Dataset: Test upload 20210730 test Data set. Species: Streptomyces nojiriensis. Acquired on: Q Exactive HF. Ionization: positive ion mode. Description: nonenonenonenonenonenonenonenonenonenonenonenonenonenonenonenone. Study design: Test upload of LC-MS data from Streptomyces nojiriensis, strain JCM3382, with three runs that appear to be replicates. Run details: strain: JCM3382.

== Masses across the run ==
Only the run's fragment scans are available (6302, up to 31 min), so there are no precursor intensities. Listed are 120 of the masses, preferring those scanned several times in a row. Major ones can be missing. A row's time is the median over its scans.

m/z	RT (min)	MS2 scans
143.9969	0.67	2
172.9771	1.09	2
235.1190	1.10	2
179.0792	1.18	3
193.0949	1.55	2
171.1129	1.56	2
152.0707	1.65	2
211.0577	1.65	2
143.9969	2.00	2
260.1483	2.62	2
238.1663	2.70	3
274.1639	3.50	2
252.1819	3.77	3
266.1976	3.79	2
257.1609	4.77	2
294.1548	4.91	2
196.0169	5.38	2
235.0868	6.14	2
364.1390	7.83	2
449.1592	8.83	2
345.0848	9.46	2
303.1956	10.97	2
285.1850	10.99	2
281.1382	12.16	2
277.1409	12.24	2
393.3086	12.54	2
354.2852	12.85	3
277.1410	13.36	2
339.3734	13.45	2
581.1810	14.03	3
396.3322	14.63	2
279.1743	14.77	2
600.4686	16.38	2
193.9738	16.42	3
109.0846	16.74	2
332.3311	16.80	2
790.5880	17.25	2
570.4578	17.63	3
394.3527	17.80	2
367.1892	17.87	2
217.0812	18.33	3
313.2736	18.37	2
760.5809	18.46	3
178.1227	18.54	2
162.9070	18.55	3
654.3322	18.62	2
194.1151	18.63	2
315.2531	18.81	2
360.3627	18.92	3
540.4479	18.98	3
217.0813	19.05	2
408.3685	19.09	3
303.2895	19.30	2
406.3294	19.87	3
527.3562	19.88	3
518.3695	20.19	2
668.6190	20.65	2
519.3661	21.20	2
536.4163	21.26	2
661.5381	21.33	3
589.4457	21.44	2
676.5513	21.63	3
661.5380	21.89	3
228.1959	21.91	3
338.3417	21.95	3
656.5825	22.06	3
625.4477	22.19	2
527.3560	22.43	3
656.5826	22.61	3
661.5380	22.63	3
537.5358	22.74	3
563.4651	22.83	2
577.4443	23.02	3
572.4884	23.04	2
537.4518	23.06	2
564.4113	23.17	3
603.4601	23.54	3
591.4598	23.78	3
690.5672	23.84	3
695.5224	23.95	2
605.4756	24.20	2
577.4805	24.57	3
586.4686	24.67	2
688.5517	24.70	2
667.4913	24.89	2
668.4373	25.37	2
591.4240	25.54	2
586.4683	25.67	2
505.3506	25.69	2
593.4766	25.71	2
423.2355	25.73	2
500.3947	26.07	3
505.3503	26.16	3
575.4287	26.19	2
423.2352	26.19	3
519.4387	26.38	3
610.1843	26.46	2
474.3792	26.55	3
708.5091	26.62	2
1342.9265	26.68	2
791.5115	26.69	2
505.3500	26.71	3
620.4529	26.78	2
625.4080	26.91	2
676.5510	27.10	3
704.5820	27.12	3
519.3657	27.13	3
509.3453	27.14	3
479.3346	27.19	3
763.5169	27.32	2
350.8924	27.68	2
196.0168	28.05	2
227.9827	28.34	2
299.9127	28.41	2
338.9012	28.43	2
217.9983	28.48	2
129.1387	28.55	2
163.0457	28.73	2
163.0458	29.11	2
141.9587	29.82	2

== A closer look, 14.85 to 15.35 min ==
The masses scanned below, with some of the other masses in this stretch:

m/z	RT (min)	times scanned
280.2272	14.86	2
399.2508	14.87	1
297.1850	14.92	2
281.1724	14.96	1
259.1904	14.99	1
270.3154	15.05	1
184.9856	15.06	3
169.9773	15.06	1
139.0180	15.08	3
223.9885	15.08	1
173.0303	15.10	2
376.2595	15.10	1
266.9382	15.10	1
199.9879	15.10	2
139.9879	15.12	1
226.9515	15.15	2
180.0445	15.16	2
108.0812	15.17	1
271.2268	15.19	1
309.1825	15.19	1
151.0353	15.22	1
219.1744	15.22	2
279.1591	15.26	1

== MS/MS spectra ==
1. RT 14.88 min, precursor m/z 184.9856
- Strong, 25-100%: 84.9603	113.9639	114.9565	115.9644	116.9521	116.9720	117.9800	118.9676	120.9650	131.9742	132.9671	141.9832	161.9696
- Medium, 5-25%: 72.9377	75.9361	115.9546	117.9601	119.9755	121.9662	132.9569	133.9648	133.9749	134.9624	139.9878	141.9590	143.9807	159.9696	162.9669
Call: Likely inorganic or metal-containing ion. (p = 0.80)

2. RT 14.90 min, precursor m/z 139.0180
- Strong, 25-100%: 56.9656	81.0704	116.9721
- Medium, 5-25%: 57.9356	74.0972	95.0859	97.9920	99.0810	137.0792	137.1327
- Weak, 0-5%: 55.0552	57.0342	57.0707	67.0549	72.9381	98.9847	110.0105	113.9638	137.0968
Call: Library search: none. No confident formula.

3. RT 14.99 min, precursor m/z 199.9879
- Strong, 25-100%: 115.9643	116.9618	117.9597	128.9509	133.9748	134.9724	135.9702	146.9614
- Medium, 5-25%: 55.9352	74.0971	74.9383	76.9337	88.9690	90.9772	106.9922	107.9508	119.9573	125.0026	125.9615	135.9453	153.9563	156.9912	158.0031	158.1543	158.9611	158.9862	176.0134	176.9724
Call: Likely inorganic or metal-containing ion. (p = 0.80)

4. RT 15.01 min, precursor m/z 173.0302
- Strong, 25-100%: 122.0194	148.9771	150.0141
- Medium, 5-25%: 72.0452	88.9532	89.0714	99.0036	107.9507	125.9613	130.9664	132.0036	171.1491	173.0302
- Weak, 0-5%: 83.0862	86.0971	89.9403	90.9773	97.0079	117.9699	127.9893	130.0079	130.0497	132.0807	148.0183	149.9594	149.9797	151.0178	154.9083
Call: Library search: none. No confident formula.

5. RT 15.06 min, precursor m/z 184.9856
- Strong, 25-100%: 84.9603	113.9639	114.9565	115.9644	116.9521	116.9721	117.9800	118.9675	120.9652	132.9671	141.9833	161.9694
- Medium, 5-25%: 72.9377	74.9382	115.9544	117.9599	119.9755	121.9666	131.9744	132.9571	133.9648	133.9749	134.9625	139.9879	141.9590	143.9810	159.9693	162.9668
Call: Likely inorganic or metal-containing ion. (p = 0.80)

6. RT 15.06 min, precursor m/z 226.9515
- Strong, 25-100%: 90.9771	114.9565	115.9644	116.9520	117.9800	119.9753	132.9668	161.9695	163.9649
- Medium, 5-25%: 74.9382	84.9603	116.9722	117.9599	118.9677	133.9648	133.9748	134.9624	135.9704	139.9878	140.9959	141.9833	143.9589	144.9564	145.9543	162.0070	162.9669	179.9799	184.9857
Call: Likely salt cluster ion. (p = 0.80)

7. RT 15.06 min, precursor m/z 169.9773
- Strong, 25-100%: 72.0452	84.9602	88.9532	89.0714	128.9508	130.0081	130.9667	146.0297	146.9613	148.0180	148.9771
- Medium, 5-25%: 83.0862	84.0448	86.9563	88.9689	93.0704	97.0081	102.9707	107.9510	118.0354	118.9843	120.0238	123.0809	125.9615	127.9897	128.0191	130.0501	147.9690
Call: Likely iron adduct ion: FeC4H6N2O2+. (p = 0.97)

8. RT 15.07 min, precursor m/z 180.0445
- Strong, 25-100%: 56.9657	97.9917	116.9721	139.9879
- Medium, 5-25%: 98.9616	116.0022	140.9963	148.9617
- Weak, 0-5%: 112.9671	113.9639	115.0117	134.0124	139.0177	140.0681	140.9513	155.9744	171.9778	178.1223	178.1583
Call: Likely inorganic or metal-containing ion. (p = 0.80)

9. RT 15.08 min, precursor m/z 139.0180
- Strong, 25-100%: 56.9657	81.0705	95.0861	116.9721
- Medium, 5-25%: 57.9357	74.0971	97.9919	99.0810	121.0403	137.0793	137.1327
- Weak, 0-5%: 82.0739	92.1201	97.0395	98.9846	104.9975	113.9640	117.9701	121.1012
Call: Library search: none. No confident formula.

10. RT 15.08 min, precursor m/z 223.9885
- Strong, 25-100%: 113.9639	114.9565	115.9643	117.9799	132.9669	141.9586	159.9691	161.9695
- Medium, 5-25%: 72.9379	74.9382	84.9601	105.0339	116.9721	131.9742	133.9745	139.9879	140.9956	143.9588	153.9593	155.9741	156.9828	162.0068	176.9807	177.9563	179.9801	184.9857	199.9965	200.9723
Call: Likely inorganic or metal-containing ion. (p = 0.80)

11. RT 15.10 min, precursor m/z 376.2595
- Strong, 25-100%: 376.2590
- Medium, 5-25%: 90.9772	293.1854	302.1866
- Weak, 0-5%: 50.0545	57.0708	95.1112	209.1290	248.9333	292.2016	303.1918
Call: Ion formula C21H34N3O3+; adduct and structure open.

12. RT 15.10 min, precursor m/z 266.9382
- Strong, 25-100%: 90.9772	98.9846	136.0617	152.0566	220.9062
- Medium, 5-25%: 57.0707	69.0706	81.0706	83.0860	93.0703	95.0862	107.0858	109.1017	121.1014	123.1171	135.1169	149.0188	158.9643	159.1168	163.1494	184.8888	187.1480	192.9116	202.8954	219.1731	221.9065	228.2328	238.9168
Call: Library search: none. No confident formula.

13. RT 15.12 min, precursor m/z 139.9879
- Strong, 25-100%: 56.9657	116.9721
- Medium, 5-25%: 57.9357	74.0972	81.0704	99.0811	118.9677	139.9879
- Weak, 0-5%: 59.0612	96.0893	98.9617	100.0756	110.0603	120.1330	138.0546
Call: Likely inorganic or metal-containing ion. (p = 0.80)

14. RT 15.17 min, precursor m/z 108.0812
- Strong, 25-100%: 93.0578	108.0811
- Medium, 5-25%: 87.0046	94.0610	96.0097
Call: Likely N-Methylaniline, CNc1ccccc1 or a close isomer (C7H9N, [M+H]+). (p = 0.83).
Ranked candidates for C7H9N [M+H]+: N-Methylaniline, CNc1ccccc1: 29% | something else: 71%
Peak assignments: 93.0578 C6H7N+• | 108.0811 C7H10N+ (precursor)

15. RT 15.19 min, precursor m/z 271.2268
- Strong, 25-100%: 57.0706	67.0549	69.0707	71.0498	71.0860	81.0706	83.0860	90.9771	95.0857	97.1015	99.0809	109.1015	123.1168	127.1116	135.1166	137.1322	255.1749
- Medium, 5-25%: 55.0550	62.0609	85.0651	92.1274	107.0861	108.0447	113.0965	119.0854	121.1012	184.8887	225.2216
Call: Ion formula C16H31O3+; adduct and structure open. (p = 0.99).
Ranked candidates for C16H30O3 [M+H]+: 9-Oxohexadecanoic acid, CCCCCCCC(=O)CCCCCCCC(=O)O: 16% | 10-keto palmitic acid, CCCCCCC(=O)CCCCCCCCC(=O)O: 5% | something else: 79%
Peak assignments: 55.0550 C4H7+ | 57.0706 C4H9+ | 67.0549 C5H7+ | 69.0707 C5H9+ | 71.0498 C4H7O+ | 71.0860 C5H11+ | 81.0706 C6H9+ | 83.0860 C6H11+ | 85.0651 C5H9O+ | 95.0857 C7H11+ | 97.1015 C7H13+ | 99.0809 C6H11O+ | 107.0861 C8H11+ | 109.1015 C8H13+ | 113.0965 C7H13O+ | 119.0854 C9H11+ | 121.1012 C9H13+ | 123.1168 C9H15+ | 127.1116 C8H15O+ | 135.1166 C10H15+ | 137.1322 C10H17+ | 225.2216 C15H29O+ (loss of CH2O2)

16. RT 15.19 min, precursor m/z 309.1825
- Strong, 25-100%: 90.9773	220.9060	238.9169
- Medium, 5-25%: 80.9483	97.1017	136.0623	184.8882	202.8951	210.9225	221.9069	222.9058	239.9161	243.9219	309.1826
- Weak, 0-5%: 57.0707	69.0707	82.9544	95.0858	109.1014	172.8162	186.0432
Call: Ion formula C16H30KO3+; adduct and structure open. Another ion of the same compound would help confirm this. Much of the strong signal is not assigned to this ion.

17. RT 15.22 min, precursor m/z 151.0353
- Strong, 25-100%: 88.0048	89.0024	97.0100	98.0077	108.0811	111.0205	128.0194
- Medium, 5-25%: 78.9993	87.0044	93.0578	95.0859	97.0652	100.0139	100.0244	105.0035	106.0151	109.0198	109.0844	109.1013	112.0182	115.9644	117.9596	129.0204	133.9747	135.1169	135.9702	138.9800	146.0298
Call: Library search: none. No confident formula. Neutral losses: CH3NO to 106.0151.

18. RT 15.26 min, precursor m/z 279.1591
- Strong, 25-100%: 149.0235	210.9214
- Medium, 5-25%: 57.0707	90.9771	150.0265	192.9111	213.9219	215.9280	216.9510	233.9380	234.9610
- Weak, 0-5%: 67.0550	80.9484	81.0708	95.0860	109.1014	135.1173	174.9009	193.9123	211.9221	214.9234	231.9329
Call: C16H23O4+; most likely C16H22O4 as [M+H]+. No structure assigned. (p = 0.94).
Peak assignments: 57.0707 C4H9+ | 95.0860 C7H11+ | 149.0235 C8H5O3+

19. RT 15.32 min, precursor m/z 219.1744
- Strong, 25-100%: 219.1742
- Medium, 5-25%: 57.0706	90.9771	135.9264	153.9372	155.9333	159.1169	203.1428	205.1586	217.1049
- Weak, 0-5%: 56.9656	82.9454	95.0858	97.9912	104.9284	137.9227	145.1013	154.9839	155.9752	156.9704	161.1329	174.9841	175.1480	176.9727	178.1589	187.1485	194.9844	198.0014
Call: Tentative composition C15H23O+. The call may need more than this one scan.

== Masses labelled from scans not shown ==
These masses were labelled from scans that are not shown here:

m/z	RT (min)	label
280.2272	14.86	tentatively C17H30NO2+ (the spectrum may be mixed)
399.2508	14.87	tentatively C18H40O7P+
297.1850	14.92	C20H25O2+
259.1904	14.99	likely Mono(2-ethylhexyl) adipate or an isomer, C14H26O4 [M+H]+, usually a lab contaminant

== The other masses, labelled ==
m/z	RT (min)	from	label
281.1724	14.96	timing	probably [M+Na]+ of the molecule that gives 259.1904 (likely Mono(2-ethylhexyl) adipate or an isomer), usually a lab contaminant
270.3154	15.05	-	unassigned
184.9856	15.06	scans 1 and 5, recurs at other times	probably an inorganic or metal-containing ion (perhaps background, or a peak's tail)
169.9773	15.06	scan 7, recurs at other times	probably an iron adduct ion (perhaps background, or a peak's tail)
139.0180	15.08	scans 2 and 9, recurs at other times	unassigned (perhaps background, or a peak's tail)
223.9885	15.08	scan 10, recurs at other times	probably an inorganic or metal-containing ion (perhaps background, or a peak's tail)
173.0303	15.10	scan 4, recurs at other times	unassigned (perhaps background, or a peak's tail)
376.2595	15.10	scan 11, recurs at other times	probably C21H34N3O3+ (perhaps background, or a peak's tail)
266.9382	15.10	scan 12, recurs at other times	unassigned (perhaps background, or a peak's tail)
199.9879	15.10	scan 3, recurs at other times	probably an inorganic or metal-containing ion (perhaps background, or a peak's tail)
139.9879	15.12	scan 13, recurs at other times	probably an inorganic or metal-containing ion (perhaps background, or a peak's tail)
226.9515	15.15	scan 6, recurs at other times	probably a salt cluster ion (perhaps background, or a peak's tail)
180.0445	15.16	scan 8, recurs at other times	probably an inorganic or metal-containing ion (perhaps background, or a peak's tail)
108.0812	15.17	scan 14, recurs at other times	likely N-Methylaniline or an isomer, C7H9N [M+H]+ (perhaps background, or a peak's tail)
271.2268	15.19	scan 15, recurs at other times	C16H31O3+ (perhaps background, or a peak's tail)
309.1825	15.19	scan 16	probably C16H30KO3+ (the spectrum may be mixed)
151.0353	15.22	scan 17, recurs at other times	unassigned (perhaps background, or a peak's tail)
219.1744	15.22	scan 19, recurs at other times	tentatively C15H23O+ (perhaps background, or a peak's tail)
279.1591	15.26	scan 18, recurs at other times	probably C16H22O4 [M+H]+ (perhaps background, or a peak's tail)

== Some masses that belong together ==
- At 14.99 min, 2 masses probably come from one molecule, likely Mono(2-ethylhexyl) adipate or an isomer (C14H26O4), usually a lab contaminant: 259.1904 [M+H]+ and 281.1724 [M+Na]+.